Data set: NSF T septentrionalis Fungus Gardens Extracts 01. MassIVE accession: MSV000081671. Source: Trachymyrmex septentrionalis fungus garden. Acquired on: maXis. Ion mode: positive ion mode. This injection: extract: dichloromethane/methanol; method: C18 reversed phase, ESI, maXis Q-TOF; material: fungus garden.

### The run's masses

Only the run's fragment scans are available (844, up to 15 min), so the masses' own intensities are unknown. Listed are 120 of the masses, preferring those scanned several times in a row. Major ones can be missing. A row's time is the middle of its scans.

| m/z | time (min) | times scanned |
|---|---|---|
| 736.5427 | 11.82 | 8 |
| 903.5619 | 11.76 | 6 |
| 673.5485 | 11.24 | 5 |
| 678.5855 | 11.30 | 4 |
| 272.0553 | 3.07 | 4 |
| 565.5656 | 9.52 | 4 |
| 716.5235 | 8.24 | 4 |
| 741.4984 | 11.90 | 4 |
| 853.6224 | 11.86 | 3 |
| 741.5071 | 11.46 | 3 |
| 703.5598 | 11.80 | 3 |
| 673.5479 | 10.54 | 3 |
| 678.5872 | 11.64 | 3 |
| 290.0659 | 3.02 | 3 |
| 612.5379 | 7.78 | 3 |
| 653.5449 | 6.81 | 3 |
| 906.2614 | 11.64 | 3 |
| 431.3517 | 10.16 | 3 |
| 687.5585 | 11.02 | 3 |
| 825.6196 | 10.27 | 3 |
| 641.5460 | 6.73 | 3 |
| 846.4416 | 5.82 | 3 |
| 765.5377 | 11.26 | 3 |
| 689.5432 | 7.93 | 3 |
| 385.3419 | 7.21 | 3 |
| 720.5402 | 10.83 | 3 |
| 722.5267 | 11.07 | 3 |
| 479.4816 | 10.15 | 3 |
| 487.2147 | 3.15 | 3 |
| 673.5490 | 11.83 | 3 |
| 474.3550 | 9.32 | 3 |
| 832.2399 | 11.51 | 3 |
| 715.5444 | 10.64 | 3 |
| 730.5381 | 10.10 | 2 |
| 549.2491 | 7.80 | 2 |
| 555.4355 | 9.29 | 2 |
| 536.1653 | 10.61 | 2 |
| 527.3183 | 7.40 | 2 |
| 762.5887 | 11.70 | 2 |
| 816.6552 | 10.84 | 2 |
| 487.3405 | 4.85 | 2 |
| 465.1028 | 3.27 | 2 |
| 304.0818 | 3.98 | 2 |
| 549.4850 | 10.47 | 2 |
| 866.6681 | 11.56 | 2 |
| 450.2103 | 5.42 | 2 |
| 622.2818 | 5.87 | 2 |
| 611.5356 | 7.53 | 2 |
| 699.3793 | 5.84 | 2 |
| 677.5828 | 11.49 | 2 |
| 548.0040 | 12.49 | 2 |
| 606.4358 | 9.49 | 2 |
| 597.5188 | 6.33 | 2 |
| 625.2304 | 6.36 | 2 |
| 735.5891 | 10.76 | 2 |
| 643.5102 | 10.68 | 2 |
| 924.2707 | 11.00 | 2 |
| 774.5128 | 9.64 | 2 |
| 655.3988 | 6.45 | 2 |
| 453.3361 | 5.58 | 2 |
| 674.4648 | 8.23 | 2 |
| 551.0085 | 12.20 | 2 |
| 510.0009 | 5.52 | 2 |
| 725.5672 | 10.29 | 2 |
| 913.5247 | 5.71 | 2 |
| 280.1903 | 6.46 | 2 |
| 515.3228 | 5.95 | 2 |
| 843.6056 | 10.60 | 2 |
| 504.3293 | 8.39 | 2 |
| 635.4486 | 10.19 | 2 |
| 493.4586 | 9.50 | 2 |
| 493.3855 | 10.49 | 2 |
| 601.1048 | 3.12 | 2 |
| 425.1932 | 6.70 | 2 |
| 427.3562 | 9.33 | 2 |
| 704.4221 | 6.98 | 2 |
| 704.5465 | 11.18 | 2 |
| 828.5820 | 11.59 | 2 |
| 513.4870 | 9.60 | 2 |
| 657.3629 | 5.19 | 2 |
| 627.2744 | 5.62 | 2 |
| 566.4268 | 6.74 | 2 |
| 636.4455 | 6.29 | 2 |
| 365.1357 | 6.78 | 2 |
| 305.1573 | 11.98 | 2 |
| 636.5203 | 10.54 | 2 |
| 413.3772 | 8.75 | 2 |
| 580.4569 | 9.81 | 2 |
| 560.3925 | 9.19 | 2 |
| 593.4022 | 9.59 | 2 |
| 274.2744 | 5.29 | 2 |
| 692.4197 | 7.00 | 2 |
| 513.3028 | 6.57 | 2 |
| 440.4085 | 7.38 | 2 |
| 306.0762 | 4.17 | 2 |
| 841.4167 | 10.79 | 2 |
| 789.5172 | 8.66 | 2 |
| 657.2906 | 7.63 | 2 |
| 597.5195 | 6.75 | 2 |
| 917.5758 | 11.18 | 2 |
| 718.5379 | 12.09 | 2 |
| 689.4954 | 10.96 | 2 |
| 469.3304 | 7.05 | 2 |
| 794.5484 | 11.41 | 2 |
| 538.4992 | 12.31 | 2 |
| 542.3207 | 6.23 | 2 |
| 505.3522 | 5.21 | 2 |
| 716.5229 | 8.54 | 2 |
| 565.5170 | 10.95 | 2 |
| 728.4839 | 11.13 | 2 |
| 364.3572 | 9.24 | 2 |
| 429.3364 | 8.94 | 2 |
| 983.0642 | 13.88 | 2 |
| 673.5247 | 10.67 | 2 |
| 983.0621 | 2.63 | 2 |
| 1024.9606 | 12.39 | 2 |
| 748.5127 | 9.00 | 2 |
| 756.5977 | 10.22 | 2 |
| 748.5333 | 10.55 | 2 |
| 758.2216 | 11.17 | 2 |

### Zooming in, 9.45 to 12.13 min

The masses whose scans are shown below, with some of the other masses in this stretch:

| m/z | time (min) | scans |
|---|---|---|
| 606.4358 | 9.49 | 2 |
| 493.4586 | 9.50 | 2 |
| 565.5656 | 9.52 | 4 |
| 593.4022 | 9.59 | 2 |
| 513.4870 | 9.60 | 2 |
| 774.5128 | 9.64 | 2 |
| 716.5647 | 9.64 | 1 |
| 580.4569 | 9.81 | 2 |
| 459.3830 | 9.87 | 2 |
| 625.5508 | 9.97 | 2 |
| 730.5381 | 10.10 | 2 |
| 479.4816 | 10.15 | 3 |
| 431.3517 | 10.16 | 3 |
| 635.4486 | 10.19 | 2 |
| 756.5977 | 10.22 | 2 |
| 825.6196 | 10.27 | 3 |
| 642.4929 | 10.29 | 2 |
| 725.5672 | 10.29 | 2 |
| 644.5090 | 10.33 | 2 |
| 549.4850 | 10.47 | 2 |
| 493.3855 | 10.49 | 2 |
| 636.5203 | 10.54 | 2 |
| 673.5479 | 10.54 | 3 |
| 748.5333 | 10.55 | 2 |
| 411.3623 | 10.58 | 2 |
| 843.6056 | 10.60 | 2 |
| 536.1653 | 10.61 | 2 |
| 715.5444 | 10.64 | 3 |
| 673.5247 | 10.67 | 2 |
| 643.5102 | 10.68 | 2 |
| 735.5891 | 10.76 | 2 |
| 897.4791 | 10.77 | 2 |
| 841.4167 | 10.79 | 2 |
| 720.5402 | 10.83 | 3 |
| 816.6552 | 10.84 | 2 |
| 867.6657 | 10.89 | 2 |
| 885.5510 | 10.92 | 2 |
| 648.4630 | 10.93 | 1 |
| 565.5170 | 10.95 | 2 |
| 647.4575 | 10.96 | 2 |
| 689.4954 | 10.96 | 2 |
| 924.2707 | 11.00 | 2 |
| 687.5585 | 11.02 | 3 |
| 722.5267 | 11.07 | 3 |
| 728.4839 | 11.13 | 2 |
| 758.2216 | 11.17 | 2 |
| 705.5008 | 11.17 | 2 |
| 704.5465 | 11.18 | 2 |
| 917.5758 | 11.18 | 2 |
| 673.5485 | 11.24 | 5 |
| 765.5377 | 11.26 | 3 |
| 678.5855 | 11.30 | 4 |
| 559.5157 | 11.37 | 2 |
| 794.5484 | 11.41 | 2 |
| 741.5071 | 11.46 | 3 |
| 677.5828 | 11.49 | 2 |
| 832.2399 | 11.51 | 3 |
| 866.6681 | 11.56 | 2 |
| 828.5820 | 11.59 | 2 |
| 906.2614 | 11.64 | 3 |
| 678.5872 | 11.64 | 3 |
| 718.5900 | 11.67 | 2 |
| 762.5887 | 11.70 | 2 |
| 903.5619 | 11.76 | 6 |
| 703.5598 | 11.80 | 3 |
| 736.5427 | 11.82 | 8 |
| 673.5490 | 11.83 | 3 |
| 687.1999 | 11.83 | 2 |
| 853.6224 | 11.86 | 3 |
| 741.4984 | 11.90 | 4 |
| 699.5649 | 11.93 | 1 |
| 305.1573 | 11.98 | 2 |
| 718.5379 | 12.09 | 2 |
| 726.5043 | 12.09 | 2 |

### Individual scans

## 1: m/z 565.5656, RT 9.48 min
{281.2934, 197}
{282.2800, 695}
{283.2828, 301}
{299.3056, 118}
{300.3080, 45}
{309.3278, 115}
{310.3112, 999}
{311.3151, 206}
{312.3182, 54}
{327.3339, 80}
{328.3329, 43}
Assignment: Likely N-[2-(hexadecanoylamino)ethyl]octadecanamide, CCCCCCCCCCCCCCCCCC(=O)NCCNC(=O)CCCCCCCCCCCCCCC or a close isomer (C36H72N2O2, [M+H]+). A better scan would help confirm this. (p = 0.74).
Peak assignments: 282.2800: C18H36NO+; 299.3056: C18H39N2O+; 310.3112: C20H40NO+

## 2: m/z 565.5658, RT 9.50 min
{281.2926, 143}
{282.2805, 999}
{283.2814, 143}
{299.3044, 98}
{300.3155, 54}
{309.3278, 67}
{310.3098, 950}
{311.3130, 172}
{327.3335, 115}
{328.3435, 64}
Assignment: Composition C36H73N2O2+; not identified further. A better scan would help confirm this.

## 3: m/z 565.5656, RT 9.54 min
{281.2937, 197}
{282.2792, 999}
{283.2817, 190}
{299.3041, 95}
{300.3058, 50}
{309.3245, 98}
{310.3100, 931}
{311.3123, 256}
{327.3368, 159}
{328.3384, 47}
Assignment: Likely N-[2-(hexadecanoylamino)ethyl]octadecanamide, CCCCCCCCCCCCCCCCCC(=O)NCCNC(=O)CCCCCCCCCCCCCCC or a close isomer (C36H72N2O2, [M+H]+). (p = 0.73).
Peak assignments: 281.2937: C18H37N2+; 282.2792: C18H36NO+; 299.3041: C18H39N2O+; 310.3100: C20H40NO+; 327.3368: C20H43N2O+

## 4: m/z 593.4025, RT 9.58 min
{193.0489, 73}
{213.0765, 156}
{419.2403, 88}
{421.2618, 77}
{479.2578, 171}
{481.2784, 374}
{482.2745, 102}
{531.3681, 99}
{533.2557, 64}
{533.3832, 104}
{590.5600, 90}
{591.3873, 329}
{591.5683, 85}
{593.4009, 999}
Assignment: Ion formula probably C32H58NaO8+. A better scan would help confirm this.

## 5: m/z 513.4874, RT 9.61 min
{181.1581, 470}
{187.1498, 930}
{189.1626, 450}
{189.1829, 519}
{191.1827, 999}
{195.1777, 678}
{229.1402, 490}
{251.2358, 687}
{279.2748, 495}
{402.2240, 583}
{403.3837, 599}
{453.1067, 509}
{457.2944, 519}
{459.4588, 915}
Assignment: Composition C32H65O4+; not identified further. A better scan would help confirm this. Much of the strong signal is not assigned to this ion.

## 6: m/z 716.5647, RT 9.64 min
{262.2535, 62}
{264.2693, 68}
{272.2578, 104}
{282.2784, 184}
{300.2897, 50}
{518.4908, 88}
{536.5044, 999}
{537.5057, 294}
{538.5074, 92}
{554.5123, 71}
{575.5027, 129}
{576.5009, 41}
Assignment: C40H78NO9+; most likely C40H77NO9 as [M+H]+. No structure assigned. (p = 0.97).
Peak assignments: 262.2535: C18H32N+; 264.2693: C18H34N+; 272.2578: C16H34NO2+; 282.2784: C18H36NO+; 300.2897: C18H38NO2+; 518.4908: C34H64NO2+; 536.5044: C34H66NO3+; 554.5123: C34H68NO4+; 575.5027: C37H67O4+

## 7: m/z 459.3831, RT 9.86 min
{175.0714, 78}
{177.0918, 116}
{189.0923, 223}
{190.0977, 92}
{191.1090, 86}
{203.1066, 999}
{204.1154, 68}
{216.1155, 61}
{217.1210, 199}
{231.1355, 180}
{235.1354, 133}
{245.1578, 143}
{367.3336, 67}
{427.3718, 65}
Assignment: Composition C30H51O3+; not identified further. (p = 0.92).
Peak assignments: 177.0918: C11H13O2+; 203.1066: C13H15O2+

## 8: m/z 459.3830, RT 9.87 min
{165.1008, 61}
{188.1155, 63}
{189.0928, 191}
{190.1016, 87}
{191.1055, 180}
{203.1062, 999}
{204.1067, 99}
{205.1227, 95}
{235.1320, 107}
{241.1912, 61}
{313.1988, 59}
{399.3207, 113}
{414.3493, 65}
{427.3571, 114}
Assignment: Composition C30H51O3+; not identified further. (p = 0.97).
Peak assignments: 191.1055: C12H15O2+; 203.1062: C13H15O2+; 205.1227: C13H17O2+; 235.1320: C14H19O3+; 427.3571: C29H47O2+ (CH4O lost)

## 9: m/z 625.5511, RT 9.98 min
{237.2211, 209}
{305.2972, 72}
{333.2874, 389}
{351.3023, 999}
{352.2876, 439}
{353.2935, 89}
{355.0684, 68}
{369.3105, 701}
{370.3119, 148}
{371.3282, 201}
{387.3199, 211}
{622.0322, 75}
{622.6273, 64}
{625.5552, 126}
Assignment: Composition C37H73N2O5+; not identified further. (p = 1.00).
Peak assignments: 237.2211: C16H29O+; 369.3105: C21H41N2O3+; 371.3282: C21H43N2O3+; 387.3199: C21H43N2O4+; 625.5552: precursor

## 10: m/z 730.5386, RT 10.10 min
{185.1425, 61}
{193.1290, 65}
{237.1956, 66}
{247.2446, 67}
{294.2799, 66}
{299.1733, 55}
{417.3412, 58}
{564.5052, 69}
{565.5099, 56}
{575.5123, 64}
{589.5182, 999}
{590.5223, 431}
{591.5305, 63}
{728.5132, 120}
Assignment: Lipid: PE 35:2 (C40H76NO8P, [M+H]+). Only the total of carbons and double bonds is known.
Peak assignments: 294.2799: C19H36NO+; 589.5182: C38H69O4+

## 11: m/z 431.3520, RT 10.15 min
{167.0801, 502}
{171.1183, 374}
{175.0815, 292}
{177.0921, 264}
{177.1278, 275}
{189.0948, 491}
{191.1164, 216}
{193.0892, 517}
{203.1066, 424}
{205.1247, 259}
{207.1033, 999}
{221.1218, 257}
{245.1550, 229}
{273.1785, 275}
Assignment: Ion formula probably C28H47O3+. Much of the strong signal is not assigned to this ion.

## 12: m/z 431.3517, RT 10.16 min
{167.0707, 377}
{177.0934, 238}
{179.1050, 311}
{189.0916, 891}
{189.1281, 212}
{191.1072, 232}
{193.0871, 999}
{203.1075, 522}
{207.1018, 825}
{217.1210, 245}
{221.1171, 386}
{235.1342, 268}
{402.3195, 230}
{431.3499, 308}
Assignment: Composition C28H47O3+; not identified further. A better scan would help confirm this.

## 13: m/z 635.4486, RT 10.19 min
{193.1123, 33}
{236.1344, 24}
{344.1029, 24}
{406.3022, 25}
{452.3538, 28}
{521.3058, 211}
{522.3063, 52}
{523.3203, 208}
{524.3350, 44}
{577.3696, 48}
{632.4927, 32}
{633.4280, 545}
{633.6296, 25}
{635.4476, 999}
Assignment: Ion formula probably C35H64NaO8+. This ion alone may not settle the call.

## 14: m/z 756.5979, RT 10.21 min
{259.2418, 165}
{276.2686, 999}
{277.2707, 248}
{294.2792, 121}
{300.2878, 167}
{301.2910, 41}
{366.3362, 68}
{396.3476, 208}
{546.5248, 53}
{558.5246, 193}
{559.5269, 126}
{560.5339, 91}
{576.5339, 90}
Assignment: C43H82NO9+; most likely C43H81NO9 as [M+H]+. No structure assigned. (p = 0.99).
Peak assignments: 259.2418: C19H31+; 276.2686: C19H34N+; 294.2792: C19H36NO+; 366.3362: C23H44NO2+; 396.3476: C24H46NO3+; 546.5248: C36H68NO2+; 558.5246: C37H68NO2+; 559.5269: C34H71O5+; 576.5339: C37H70NO3+

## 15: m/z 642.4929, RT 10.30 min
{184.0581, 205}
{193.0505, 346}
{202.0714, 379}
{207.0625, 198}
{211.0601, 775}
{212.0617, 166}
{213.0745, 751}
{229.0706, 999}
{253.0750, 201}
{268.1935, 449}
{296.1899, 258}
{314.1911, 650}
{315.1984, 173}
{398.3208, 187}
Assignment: Ion formula probably C36H68NO8+. This ion alone may not settle the call. (p = 0.59).
Peak assignments: 202.0714: C8H12NO5+; 211.0601: C10H11O5+; 213.0745: C10H13O5+; 229.0706: C10H13O6+; 314.1911: C23H24N+; 315.1984: C23H25N+•

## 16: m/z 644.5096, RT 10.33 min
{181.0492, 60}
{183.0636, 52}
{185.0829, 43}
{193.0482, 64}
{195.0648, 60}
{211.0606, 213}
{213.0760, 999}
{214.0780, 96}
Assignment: Ion formula probably C36H70NO8+. A better scan would help confirm this. (p = 0.69).
Peak assignments: 181.0492: C9H9O4+; 195.0648: C10H11O4+; 211.0606: C10H11O5+; 213.0760: C10H13O5+

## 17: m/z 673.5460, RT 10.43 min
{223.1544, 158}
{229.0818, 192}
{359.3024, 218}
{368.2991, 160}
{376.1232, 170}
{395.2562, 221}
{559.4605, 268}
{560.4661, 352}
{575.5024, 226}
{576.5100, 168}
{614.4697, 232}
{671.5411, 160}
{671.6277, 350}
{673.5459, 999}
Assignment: Ion formula probably C39H74N2NaO5+. This ion alone may not settle the call.

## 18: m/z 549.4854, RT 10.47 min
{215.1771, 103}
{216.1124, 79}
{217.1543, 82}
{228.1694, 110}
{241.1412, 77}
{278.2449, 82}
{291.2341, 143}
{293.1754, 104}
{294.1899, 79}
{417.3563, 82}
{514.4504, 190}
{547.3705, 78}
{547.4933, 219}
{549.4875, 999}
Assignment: Ion formula probably C33H66NaO4+. This ion alone may not settle the call.

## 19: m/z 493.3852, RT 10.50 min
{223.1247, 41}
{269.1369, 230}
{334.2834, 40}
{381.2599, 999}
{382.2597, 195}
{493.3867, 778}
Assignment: Formula candidates: C25H53N2O7+ 0.22.

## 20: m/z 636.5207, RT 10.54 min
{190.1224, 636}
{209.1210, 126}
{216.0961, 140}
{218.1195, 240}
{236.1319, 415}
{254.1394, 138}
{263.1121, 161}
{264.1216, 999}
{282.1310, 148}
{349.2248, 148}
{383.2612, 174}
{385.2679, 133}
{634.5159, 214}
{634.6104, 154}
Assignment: Ion formula probably C38H70NO6+. A better scan would help confirm this.

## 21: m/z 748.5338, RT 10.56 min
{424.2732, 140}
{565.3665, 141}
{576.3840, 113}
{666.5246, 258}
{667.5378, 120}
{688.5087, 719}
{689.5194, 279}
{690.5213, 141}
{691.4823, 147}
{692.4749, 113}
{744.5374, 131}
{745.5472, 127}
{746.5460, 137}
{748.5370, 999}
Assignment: Ion formula probably C41H75NNaO9+. This ion alone may not settle the call. (p = 0.78).
Peak assignments: 576.3840: C31H55NNaO7+; 666.5246: C37H73NNaO7+ (C4H2O2 lost); 688.5087: C39H71NNaO7+ (C2H4O2 lost); 748.5370: precursor

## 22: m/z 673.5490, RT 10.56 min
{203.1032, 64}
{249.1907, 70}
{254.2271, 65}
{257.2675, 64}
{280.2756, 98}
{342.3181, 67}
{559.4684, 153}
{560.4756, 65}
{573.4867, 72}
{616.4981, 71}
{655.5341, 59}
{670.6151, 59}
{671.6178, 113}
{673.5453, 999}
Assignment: C39H74N2NaO5+; most likely C39H74N2O5 as [M+Na]+. No structure assigned. (p = 0.89). Class: Carboxylic acids and derivatives. This ion alone may not settle the call.
Peak assignments: 559.4684: C34H64NaO4+; 673.5453: precursor

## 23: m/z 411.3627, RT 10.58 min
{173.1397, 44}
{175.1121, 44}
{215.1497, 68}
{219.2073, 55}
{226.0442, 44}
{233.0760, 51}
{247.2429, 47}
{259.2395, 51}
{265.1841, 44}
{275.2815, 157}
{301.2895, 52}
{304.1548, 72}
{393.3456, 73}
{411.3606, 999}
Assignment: Ion formula probably C29H47O+. A better scan would help confirm this.

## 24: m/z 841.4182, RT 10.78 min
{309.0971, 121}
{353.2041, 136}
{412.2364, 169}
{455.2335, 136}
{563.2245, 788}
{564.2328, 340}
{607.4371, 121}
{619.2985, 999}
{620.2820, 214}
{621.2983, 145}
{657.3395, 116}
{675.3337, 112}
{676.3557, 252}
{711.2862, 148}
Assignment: Ion formula probably C49H61O12+. A better scan would help confirm this.

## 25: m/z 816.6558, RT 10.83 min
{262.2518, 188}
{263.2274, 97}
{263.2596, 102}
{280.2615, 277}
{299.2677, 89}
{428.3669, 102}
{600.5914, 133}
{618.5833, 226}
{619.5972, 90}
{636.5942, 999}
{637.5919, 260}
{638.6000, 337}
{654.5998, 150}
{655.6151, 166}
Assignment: C46H90NO10+; most likely C46H89NO10 as [M+H]+. No structure assigned. (p = 0.74).
Peak assignments: 262.2518: C18H32N+; 600.5914: C37H78NO4+; 618.5833: C40H76NO3+; 636.5942: C40H78NO4+; 637.5919: C44H77O2+; 638.6000: C44H78O2+•; 654.5998: C40H80NO5+

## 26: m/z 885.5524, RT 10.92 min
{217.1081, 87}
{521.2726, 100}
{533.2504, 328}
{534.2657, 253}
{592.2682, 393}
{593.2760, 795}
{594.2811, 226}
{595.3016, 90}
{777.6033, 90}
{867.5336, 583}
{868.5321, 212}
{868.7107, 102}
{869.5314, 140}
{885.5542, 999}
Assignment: Ion formula probably C55H73N4O6+. (p = 0.57).
Peak assignments: 217.1081: C11H13N4O+; 521.2726: C38H35NO+•; 533.2504: C30H35N3O6+•; 592.2682: C37H38NO6+; 593.2760: C35H37N4O5+; 595.3016: C36H41N3O5+•; 869.5314: C55H71N3O6+•; 885.5542: precursor

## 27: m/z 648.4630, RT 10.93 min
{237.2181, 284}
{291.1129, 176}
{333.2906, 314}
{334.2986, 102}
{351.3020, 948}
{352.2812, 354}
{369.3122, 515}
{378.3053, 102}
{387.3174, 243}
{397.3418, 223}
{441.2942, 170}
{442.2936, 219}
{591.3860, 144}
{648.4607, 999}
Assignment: Ion formula probably C42H64O3P+. What was isolated is the M+1 isotope of that ion.

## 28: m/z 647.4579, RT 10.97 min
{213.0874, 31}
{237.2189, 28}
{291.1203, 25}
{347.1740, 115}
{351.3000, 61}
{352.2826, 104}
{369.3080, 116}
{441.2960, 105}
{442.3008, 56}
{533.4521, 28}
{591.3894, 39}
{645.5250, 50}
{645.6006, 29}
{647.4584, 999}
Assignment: Ion formula probably C42H64O3P+. A better scan would help confirm this.

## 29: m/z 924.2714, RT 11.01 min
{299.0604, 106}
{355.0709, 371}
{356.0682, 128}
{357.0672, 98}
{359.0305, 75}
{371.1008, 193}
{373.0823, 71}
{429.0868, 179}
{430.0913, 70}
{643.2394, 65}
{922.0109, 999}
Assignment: Reads as siloxane background ion. (p = 0.95)

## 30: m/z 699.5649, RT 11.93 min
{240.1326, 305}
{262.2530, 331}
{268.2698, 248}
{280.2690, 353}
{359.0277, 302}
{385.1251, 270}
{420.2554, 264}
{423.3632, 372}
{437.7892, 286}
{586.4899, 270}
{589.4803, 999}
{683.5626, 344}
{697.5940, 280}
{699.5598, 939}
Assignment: Ion formula probably C41H76N2NaO5+. This ion alone may not settle the call.

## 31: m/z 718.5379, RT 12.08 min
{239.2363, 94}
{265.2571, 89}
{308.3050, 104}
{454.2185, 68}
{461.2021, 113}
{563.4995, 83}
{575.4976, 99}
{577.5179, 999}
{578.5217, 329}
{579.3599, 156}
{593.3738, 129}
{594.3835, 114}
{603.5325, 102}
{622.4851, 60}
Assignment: Level 3: PE 34:1 | C39H76NO8P | [M+H]+.
Peak assignments: 239.2363: C16H31O+; 577.5179: C37H69O4+

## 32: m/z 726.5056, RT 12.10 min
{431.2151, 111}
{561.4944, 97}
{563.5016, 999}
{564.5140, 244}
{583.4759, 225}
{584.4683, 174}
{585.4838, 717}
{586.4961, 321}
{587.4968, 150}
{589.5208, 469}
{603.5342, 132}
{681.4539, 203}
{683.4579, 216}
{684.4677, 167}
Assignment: PE 35:4, C40H72NO8P, [M+H]+; phosphatidylethanolamine by its class-specific fragments. Sum composition; the individual chains are not resolved.
Peak assignments: 563.5016: C36H67O4+; 564.5140: C39H66NO+; 584.4683: C37H62NO4+; 586.4961: C34H69NO4P+; 589.5208: C38H69O4+; 603.5342: C39H71O4+

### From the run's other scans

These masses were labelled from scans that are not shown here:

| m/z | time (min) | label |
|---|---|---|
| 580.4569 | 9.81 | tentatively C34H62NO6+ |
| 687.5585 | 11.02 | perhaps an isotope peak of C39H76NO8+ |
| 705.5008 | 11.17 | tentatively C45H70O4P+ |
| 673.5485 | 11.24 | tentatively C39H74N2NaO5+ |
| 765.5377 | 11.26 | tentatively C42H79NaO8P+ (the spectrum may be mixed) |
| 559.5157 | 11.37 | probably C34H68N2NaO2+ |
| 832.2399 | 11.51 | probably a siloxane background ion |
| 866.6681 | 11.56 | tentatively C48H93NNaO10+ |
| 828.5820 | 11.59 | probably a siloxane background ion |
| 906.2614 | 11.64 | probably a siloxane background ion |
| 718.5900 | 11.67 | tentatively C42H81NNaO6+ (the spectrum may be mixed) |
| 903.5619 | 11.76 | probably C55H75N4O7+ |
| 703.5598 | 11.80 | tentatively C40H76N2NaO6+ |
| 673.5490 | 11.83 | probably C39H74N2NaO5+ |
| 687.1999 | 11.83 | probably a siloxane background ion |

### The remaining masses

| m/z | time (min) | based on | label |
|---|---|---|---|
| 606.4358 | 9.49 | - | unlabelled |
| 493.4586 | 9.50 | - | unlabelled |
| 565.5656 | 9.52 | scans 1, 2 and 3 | likely N-[2-(hexadecanoylamino)ethyl]octadecanamide or an isomer, C36H72N2O2 [M+H]+, usually a lab contaminant |
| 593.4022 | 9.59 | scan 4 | tentatively C32H58NaO8+ |
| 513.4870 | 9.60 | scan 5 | probably C32H65O4+ (the spectrum may be mixed) |
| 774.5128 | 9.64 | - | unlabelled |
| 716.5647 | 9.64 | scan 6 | probably C40H77NO9 [M+H]+ |
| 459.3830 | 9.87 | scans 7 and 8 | C30H51O3+ |
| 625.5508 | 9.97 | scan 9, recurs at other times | C37H73N2O5+ (perhaps background, or a peak's tail) |
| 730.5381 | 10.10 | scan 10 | PE 35:2, C40H76NO8P [M+H]+ |
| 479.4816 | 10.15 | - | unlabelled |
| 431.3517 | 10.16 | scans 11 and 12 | tentatively C28H47O3+ (the spectrum may be mixed) |
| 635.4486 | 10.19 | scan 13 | tentatively C35H64NaO8+ |
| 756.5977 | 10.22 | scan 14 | probably C43H81NO9 [M+H]+ |
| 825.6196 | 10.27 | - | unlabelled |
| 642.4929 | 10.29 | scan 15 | tentatively C36H68NO8+ |
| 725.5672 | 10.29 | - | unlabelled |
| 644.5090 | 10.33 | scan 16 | tentatively C36H70NO8+ |
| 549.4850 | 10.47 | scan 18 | tentatively C33H66NaO4+ |
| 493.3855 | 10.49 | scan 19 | unlabelled |
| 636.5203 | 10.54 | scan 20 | tentatively C38H70NO6+ |
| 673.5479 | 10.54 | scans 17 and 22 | probably C39H74N2O5 [M+Na]+ |
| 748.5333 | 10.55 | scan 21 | tentatively C41H75NNaO9+ |
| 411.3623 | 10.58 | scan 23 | tentatively C29H47O+ |
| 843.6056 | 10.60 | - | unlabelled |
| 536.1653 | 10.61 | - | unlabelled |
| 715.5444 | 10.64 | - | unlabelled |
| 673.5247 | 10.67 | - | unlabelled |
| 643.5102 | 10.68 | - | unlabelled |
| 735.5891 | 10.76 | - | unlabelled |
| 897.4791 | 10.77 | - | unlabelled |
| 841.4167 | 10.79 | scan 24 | tentatively C49H61O12+ |
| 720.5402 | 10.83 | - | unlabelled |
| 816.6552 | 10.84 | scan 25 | probably C46H89NO10 [M+H]+ |
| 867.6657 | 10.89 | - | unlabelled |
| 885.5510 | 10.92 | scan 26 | tentatively C55H73N4O6+ |
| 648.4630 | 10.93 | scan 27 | perhaps an isotope peak of C42H64O3P+ |
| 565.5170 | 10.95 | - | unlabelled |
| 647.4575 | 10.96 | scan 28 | tentatively C42H64O3P+ |
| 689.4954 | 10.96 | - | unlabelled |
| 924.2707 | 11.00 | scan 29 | probably a siloxane background ion |
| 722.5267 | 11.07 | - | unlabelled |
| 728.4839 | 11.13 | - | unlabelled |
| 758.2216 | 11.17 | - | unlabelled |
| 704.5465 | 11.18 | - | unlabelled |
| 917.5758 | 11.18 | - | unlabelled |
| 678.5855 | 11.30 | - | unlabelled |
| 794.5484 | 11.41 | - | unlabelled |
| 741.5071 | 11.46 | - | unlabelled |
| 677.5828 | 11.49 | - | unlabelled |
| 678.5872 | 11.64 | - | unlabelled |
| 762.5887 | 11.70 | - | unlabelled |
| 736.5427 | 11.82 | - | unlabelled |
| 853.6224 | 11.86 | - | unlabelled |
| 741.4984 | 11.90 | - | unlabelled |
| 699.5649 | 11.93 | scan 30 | tentatively C41H76N2NaO5+ |
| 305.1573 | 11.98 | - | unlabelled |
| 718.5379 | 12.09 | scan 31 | PE 34:1, C39H76NO8P [M+H]+ |
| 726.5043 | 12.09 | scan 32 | PE 35:4, C40H72NO8P [M+H]+ |